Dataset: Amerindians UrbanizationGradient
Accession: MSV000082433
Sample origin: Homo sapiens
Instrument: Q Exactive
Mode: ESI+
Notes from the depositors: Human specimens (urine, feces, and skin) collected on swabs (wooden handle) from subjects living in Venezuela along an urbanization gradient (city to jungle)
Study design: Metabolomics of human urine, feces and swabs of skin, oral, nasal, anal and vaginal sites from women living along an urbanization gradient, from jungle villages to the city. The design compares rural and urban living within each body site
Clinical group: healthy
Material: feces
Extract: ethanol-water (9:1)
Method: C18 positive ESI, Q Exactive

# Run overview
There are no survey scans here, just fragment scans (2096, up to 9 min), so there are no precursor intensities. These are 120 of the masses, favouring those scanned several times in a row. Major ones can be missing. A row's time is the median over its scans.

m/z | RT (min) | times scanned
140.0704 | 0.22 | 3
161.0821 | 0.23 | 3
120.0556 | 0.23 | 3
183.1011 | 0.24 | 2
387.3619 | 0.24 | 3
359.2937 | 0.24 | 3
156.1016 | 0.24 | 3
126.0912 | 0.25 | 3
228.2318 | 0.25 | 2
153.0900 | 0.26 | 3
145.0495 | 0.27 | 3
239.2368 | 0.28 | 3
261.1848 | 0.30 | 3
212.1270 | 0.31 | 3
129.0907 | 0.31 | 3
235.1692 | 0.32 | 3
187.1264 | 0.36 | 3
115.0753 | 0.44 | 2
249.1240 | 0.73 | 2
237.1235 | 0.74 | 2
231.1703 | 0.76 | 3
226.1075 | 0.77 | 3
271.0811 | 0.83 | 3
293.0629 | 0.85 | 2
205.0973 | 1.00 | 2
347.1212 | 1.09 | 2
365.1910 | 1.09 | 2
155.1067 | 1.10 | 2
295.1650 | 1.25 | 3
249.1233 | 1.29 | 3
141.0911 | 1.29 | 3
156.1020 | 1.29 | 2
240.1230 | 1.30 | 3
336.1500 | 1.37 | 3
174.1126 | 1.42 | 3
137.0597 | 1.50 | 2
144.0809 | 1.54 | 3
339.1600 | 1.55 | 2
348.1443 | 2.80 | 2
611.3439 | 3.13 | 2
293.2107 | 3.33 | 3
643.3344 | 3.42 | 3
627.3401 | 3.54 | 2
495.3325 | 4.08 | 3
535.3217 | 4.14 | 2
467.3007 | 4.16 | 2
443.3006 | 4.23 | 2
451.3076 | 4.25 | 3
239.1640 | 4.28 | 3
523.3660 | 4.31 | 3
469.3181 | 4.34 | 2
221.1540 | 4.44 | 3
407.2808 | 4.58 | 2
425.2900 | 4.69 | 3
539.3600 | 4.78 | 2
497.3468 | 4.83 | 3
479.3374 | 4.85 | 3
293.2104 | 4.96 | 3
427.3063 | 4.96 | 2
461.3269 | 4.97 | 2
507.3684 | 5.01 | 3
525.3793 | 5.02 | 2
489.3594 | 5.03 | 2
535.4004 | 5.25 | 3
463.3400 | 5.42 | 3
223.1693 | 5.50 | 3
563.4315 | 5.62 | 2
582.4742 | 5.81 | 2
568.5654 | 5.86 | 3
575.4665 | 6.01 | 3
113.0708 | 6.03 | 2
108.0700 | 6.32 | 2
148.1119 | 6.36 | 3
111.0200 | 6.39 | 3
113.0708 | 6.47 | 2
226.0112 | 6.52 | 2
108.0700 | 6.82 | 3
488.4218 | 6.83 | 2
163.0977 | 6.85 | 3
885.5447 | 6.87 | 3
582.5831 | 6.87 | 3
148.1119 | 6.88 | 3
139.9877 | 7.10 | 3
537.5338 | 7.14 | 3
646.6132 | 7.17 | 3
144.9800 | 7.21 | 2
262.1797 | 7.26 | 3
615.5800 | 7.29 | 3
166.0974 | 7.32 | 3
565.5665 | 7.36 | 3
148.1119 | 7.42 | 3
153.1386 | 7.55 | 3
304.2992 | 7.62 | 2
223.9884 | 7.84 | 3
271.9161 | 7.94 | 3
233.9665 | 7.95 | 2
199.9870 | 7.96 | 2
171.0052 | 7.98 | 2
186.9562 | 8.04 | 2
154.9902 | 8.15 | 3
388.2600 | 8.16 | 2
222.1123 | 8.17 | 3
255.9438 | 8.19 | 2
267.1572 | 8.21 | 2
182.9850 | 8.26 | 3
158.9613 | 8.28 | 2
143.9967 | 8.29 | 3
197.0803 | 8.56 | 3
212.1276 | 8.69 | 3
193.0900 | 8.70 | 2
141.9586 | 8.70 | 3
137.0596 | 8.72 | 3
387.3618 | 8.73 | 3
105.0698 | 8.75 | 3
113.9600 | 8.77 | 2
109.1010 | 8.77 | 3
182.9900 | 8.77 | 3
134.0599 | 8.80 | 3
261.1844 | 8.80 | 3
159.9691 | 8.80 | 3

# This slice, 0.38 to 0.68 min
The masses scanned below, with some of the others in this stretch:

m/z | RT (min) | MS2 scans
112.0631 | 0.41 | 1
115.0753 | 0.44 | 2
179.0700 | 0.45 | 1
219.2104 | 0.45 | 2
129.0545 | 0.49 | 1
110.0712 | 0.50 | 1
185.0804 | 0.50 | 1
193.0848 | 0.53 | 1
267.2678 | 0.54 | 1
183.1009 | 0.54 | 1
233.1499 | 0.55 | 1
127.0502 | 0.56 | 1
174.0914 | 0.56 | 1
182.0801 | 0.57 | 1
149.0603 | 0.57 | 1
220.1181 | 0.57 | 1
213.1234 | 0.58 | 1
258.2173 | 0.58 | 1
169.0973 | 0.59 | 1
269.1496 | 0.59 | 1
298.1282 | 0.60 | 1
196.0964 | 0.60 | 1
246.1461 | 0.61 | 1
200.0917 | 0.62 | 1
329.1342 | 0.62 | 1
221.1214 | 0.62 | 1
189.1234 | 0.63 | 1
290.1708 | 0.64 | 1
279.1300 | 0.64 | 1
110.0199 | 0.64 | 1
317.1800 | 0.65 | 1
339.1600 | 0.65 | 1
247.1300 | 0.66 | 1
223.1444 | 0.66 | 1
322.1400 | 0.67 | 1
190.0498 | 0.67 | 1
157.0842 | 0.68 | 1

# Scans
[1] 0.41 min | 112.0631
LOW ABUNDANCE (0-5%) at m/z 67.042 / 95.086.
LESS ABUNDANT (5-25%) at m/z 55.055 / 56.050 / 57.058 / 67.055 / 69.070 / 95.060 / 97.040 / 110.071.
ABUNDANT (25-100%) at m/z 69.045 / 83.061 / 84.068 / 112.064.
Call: Losses from the precursor: CO to 84.068. Small ions: 97.040 C4H5N2O+, 95.060 C5H7N2+, 83.061 C4H7N2+, 69.045 C3H5N2+, 67.055 C5H7+, 56.050 C3H6N+, 55.055 C4H7+.

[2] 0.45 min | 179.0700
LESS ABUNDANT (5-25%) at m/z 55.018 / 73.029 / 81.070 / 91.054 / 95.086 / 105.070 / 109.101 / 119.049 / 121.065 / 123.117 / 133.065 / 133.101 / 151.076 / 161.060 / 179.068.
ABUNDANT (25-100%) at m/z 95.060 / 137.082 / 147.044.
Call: Ion formula C10H11O3+; adduct and structure open.

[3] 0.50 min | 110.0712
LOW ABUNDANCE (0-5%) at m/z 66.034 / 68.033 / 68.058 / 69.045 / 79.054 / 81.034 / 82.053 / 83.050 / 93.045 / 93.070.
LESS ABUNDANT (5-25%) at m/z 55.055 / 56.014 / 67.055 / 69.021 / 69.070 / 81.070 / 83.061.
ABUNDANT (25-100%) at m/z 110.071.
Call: Ion C5H8N3+, likely [M+H]+ of C5H7N3; structure open.

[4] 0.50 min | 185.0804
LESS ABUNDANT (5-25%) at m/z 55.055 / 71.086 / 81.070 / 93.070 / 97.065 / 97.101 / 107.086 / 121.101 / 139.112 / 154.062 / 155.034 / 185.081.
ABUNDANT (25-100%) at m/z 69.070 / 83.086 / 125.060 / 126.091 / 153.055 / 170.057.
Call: Ion C9H13O4+, likely [M+H]+ of C9H12O4; structure open.
Fragment ions: 185.081 = C9H13O4+ precursor; 170.057 = C8H10O4+•; 155.034 = C7H7O4+; 154.062 = C8H10O3+•; 153.055 = C8H9O3+; 125.060 = C7H9O2+; 107.086 = C8H11+; 97.101 = C7H13+; 97.065 = C6H9O+; 93.070 = C7H9+; 83.086 = C6H11+; 81.070 = C6H9+; 71.086 = C5H11+; 69.070 = C5H9+; 55.055 = C4H7+

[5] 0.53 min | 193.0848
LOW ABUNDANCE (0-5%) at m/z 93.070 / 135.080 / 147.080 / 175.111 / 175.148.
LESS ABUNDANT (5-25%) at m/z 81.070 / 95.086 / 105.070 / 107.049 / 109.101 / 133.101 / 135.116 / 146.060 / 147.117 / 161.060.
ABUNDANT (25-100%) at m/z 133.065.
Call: Ion formula C11H13O3+; adduct and structure open.
Fragment ions: 161.060 = C10H9O2+; 147.080 = C10H11O+; 135.080 = C9H11O+; 133.065 = C9H9O+; 109.101 = C8H13+; 107.049 = C7H7O+; 105.070 = C8H9+; 95.086 = C7H11+; 93.070 = C7H9+; 81.070 = C6H9+

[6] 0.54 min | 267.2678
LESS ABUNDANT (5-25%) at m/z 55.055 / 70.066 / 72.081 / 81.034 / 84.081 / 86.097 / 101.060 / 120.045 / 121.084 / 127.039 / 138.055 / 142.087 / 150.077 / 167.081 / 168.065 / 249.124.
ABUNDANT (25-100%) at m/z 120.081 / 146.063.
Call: Small ions: 55.055 C4H7+.

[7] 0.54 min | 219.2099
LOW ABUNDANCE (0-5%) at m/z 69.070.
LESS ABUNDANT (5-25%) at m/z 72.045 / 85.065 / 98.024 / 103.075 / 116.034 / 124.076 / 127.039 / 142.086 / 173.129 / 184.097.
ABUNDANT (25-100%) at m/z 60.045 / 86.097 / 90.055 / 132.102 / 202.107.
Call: Unknown.

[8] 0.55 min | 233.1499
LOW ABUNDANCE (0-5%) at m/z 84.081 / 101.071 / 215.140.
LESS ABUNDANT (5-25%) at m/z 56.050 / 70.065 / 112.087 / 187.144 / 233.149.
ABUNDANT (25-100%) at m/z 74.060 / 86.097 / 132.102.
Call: Ion C10H21N2O4+, likely [M+H]+ of C10H20N2O4; structure open. Class: Carboxylic acids and derivatives.
Fragment ions: 233.149 = C10H21N2O4+ precursor; 215.140 = C10H19N2O3+; 187.144 = C9H19N2O2+; 132.102 = C6H14NO2+; 101.071 = C4H9N2O+; 86.097 = C5H12N+; 84.081 = C5H10N+; 74.060 = C3H8NO+; 70.065 = C4H8N+; 56.050 = C3H6N+

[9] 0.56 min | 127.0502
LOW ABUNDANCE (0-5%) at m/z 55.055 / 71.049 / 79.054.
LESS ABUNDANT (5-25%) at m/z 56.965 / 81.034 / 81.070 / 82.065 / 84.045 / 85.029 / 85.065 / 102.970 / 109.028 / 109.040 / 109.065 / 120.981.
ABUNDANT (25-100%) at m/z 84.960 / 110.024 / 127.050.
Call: Ion formula C5H7N2O2+; adduct and structure open.

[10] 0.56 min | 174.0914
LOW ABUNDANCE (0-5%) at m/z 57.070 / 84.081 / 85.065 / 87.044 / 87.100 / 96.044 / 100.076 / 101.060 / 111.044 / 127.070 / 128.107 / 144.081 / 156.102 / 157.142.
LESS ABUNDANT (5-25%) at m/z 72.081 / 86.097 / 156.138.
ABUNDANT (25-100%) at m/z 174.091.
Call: Best ion formula, uncertain: C11H12NO+. The call may need more than this one scan.

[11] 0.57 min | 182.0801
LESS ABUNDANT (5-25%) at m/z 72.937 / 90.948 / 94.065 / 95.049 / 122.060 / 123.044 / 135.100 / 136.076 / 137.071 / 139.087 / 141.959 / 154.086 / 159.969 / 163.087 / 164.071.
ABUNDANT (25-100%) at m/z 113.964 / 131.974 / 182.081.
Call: Best ion formula, uncertain: C9H12NO3+. A better scan would help confirm this. Much of the strong signal is not assigned to this ion.

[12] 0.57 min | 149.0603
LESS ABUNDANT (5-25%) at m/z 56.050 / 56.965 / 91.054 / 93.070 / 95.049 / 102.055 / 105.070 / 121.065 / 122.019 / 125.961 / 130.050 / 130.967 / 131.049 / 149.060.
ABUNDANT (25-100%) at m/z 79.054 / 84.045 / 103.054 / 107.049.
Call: Ion C9H9O2+, likely [M+H]+ of C9H8O2; structure open.
Fragment ions: 149.060 = C9H9O2+ precursor; 131.049 = C9H7O+; 121.065 = C8H9O+; 107.049 = C7H7O+; 105.070 = C8H9+; 103.054 = C8H7+; 95.049 = C6H7O+; 93.070 = C7H9+; 91.054 = C7H7+; 79.054 = C6H7+

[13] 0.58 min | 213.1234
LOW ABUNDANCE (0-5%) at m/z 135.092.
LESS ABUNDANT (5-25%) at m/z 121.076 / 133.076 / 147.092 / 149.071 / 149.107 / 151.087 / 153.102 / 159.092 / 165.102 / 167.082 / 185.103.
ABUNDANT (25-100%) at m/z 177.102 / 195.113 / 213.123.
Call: Ion C10H17N2O3+, likely [M+H]+ of C10H16N2O3; structure open. Class: Diazines.
Possible structures for C10H16N2O3 [M+H]+ (probability): 0.15 OCCc1cnc(CCO)c(CCO)n1 (in silico); 0.03 CC(O)c1nc(CCO)cnc1CCO (in silico); 0.82 not listed
Fragment ions: 213.123 = C10H17N2O3+ precursor; 195.113 = C10H15N2O2+; 177.102 = C10H13N2O+; 167.082 = C8H11N2O2+; 165.102 = C9H13N2O+; 159.092 = C10H11N2+; 153.102 = C8H13N2O+; 151.087 = C8H11N2O+; 149.107 = C9H13N2+; 149.071 = C8H9N2O+; 147.092 = C9H11N2+; 135.092 = C8H11N2+; 133.076 = C8H9N2+; 121.076 = C7H9N2+

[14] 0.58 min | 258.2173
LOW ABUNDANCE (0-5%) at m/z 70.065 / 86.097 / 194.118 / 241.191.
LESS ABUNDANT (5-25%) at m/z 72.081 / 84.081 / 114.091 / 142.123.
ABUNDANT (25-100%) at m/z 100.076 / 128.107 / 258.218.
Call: Ion C13H28N3O2+, likely [M+H]+ of C13H27N3O2; structure open.
Possible structures for C13H27N3O2 [M+H]+ (probability): 0.12 CCCC(=O)NCCCCNCCCNC(C)=O (in silico); 0.07 CCCC(=O)NCCCNCCCCNC(C)=O (in silico); 0.81 not listed
Fragment ions: 258.218 = C13H28N3O2+ precursor; 241.191 = C13H25N2O2+; 142.123 = C8H16NO+; 128.107 = C7H14NO+; 114.091 = C6H12NO+; 100.076 = C5H10NO+; 86.097 = C5H12N+; 84.081 = C5H10N+; 72.081 = C4H10N+; 70.065 = C4H8N+

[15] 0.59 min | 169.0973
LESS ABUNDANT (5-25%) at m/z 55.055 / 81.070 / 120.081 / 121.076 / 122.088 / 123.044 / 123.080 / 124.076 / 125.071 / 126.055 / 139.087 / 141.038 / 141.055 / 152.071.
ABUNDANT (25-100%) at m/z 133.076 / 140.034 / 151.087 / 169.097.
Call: Ion C8H13N2O2+, likely [M+H]+ of C8H12N2O2; structure open.
Fragment ions: 169.097 = C8H13N2O2+ precursor; 152.071 = C8H10NO2+; 151.087 = C8H11N2O+; 139.087 = C7H11N2O+; 133.076 = C8H9N2+; 126.055 = C6H8NO2+; 125.071 = C6H9N2O+; 124.076 = C7H10NO+; 123.044 = C7H7O2+; 121.076 = C7H9N2+; 81.070 = C6H9+; 55.055 = C4H7+

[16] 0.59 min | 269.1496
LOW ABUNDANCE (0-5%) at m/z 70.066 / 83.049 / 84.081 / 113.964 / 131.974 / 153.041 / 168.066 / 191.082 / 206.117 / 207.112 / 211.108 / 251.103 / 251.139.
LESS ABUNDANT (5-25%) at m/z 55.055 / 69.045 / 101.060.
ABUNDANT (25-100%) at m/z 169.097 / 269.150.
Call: Best ion formula, uncertain: C13H21N2O4+. A better scan would help confirm this.
Fragment ions: 269.150 = C13H21N2O4+ precursor; 251.139 = C13H19N2O3+; 211.108 = C10H15N2O3+; 207.112 = C11H15N2O2+; 206.117 = C12H16NO2+; 191.082 = C10H11N2O2+; 169.097 = C8H13N2O2+; 168.066 = C8H10NO3+; 101.060 = C5H9O2+; 84.081 = C5H10N+; 83.049 = C5H7O+; 70.066 = C4H8N+; 69.045 = C3H5N2+; 55.055 = C4H7+

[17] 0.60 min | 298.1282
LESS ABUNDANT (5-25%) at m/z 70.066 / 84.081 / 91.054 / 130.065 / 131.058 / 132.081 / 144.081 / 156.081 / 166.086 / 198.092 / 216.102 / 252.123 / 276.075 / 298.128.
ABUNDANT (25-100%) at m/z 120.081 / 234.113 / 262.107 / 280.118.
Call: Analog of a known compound (O=CC(NC(Cc1ccccc1)C(=O)O)C(O)C(O)C(O)CO); mass difference -30.0106, -CH2O. Ion C14H20NO6+, neutral C14H19NO6. The link is tentative.
Fragment ions: 298.128 = C14H20NO6+ precursor; 280.118 = C14H18NO5+; 262.107 = C14H16NO4+; 252.123 = C13H18NO4+; 234.113 = C13H16NO3+; 216.102 = C13H14NO2+; 198.092 = C13H12NO+; 166.086 = C9H12NO2+; 156.081 = C11H10N+; 144.081 = C10H10N+; 132.081 = C9H10N+; 130.065 = C9H8N+; 120.081 = C8H10N+; 91.054 = C7H7+

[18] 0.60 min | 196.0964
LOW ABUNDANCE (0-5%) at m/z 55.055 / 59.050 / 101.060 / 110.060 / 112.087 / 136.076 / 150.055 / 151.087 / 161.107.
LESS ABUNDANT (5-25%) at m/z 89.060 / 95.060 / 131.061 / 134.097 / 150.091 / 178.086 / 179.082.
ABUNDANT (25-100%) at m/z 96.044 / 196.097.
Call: Elutes with scan 13, and together they fit one molecule, C10H16N2O3, as [M+H]+ there and [M+H-NH3]+ here. The ion is then C10H14NO3+.
Fragment ions: 196.097 = C10H14NO3+ precursor; 178.086 = C10H12NO2+; 150.091 = C9H12NO+; 150.055 = C8H8NO2+; 136.076 = C8H10NO+; 134.097 = C9H12N+; 110.060 = C6H8NO+; 101.060 = C5H9O2+; 96.044 = C5H6NO+; 89.060 = C4H9O2+; 59.050 = C3H7O+; 55.055 = C4H7+

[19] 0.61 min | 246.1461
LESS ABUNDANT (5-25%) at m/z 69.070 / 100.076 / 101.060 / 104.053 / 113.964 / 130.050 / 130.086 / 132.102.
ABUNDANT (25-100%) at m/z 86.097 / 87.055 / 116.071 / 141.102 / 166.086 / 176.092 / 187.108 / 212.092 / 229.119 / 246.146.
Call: Ion C10H20N3O4+, likely [M+H]+ of C10H19N3O4; structure open. Class: Carboxylic acids and derivatives.
Fragment ions: 246.146 = C10H20N3O4+ precursor; 229.119 = C10H17N2O4+; 187.108 = C8H15N2O3+; 176.092 = C7H14NO4+; 166.086 = C9H12NO2+; 141.102 = C7H13N2O+; 132.102 = C6H14NO2+; 130.086 = C6H12NO2+; 130.050 = C5H8NO3+; 116.071 = C5H10NO2+; 101.060 = C5H9O2+; 100.076 = C5H10NO+; 87.055 = C3H7N2O+; 86.097 = C5H12N+; 69.070 = C5H9+

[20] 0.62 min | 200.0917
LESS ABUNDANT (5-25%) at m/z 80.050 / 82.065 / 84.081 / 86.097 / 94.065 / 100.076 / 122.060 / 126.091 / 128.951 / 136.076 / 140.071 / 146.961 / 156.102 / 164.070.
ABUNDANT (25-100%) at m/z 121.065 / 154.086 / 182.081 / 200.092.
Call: Best ion formula, uncertain: C9H14NO4+.
Fragment ions: 200.092 = C9H14NO4+ precursor; 182.081 = C9H12NO3+; 164.070 = C9H10NO2+; 156.102 = C8H14NO2+; 154.086 = C8H12NO2+; 140.071 = C7H10NO2+; 136.076 = C8H10NO+; 126.091 = C7H12NO+; 122.060 = C7H8NO+; 121.065 = C8H9O+; 100.076 = C5H10NO+; 94.065 = C6H8N+; 86.097 = C5H12N+; 84.081 = C5H10N+; 82.065 = C5H8N+; 80.050 = C5H6N+

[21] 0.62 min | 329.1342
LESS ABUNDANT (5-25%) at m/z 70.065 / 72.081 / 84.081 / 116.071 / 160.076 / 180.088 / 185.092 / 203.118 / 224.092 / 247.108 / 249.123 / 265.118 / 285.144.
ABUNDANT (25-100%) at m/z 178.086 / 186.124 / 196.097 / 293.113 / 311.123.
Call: Ion C14H21N2O7+, likely [M+H]+ of C14H20N2O7; structure open.
Fragment ions: 311.123 = C14H19N2O6+; 293.113 = C14H17N2O5+; 285.144 = C13H21N2O5+; 265.118 = C13H17N2O4+; 249.123 = C13H17N2O3+; 247.108 = C13H15N2O3+; 224.092 = C11H14NO4+; 203.118 = C12H15N2O+; 196.097 = C10H14NO3+; 185.092 = C8H13N2O3+; 180.088 = C6H14NO5+; 178.086 = C10H12NO2+; 160.076 = C10H10NO+; 116.071 = C5H10NO2+; 84.081 = C5H10N+; 72.081 = C4H10N+; 70.065 = C4H8N+

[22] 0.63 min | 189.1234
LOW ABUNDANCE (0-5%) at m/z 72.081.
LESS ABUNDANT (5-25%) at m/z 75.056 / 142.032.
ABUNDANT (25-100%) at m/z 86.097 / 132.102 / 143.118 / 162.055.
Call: Ion C8H17N2O3+, likely [M+H]+ of C8H16N2O3; structure open. Class: Carboxylic acids and derivatives.
Fragment ions: 143.118 = C7H15N2O+; 132.102 = C6H14NO2+; 86.097 = C5H12N+; 75.056 = C2H7N2O+; 72.081 = C4H10N+

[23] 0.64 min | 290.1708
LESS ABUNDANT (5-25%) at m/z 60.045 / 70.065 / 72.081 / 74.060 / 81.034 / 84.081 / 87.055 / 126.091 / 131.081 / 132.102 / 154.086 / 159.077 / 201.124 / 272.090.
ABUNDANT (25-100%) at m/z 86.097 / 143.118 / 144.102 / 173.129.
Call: Ion C12H24N3O5+, likely [M+H]+ of C12H23N3O5; structure open.
Fragment ions: 201.124 = C9H17N2O3+; 173.129 = C8H17N2O2+; 159.077 = C6H11N2O3+; 154.086 = C8H12NO2+; 144.102 = C7H14NO2+; 143.118 = C7H15N2O+; 132.102 = C6H14NO2+; 131.081 = C5H11N2O2+; 126.091 = C7H12NO+; 87.055 = C3H7N2O+; 86.097 = C5H12N+; 84.081 = C5H10N+; 81.034 = C5H5O+; 74.060 = C3H8NO+; 72.081 = C4H10N+; 70.065 = C4H8N+; 60.045 = C2H6NO+

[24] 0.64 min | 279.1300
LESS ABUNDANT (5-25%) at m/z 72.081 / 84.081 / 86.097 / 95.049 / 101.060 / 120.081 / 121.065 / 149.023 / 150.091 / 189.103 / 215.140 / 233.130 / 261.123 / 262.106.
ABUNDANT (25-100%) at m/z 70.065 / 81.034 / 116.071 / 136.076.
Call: Small ions: 120.081 C8H10N+, 116.071 C5H10NO2+, 86.097 C5H12N+, 84.081 C5H10N+, 72.081 C4H10N+, 70.065 C4H8N+. Candidate ion formulas, none certain: C9H19N4O6+ 0.47.

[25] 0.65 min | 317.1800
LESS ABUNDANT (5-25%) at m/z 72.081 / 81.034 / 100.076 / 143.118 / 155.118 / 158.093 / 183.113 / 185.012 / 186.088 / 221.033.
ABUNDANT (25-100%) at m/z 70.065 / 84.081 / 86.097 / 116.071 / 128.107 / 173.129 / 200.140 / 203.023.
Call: Ion C13H25N4O5+, likely [M+H]+ of C13H24N4O5; structure open.
Fragment ions: 200.140 = C9H18N3O2+; 186.088 = C7H12N3O3+; 183.113 = C9H15N2O2+; 173.129 = C8H17N2O2+; 158.093 = C6H12N3O2+; 155.118 = C8H15N2O+; 143.118 = C7H15N2O+; 128.107 = C7H14NO+; 116.071 = C5H10NO2+; 100.076 = C5H10NO+; 86.097 = C5H12N+; 84.081 = C5H10N+; 81.034 = C5H5O+; 72.081 = C4H10N+; 70.065 = C4H8N+

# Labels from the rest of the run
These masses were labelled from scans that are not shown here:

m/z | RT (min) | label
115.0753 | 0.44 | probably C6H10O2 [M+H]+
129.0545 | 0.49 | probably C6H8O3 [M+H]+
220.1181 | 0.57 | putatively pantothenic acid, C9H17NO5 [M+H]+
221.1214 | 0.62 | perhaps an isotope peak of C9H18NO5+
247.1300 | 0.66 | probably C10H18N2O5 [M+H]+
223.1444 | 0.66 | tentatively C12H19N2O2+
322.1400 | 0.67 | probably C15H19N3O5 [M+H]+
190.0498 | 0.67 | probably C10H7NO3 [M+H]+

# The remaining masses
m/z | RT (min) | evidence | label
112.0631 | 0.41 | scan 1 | not assigned
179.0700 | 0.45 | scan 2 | probably C10H11O3+
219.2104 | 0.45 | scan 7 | not assigned
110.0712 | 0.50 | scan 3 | probably C5H7N3 [M+H]+
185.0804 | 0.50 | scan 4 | probably C9H12O4 [M+H]+
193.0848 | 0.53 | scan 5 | C11H13O3+
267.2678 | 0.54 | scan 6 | not assigned
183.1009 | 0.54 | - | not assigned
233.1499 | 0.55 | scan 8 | probably C10H20N2O4 [M+H]+
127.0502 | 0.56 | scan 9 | probably C5H7N2O2+
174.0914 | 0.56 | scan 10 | tentatively C11H12NO+
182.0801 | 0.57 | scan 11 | tentatively C9H12NO3+ (the spectrum may be mixed)
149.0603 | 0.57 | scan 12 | probably C9H8O2 [M+H]+
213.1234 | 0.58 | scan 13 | probably C10H16N2O3 [M+H]+
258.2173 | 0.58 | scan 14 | probably C13H27N3O2 [M+H]+
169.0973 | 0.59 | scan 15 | probably C8H12N2O2 [M+H]+
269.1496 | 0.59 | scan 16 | tentatively C13H21N2O4+
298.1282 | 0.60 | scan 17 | C14H20NO6+
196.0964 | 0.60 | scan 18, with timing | probably [M+H-NH3]+ of the molecule that gives 213.1234 (C10H16N2O3)
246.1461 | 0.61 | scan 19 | probably C10H19N3O4 [M+H]+
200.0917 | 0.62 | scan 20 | tentatively C9H14NO4+
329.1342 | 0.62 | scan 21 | probably C14H20N2O7 [M+H]+
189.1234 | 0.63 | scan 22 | probably C8H16N2O3 [M+H]+
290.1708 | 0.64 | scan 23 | probably C12H23N3O5 [M+H]+
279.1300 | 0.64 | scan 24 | not assigned
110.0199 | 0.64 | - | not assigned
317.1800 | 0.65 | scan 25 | probably C13H24N4O5 [M+H]+
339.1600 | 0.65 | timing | probably [M+Na]+ of the molecule that gives 317.1800 (C13H24N4O5)
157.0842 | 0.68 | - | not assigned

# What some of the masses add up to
- At 0.58 min, 2 masses probably come from one molecule, C10H16N2O3: 213.1234 [M+H]+ and 196.0964 [M+H-NH3]+.
- At 0.65 min, 2 masses probably come from one molecule, C13H24N4O5: 317.1800 [M+H]+ and 339.1600 [M+Na]+.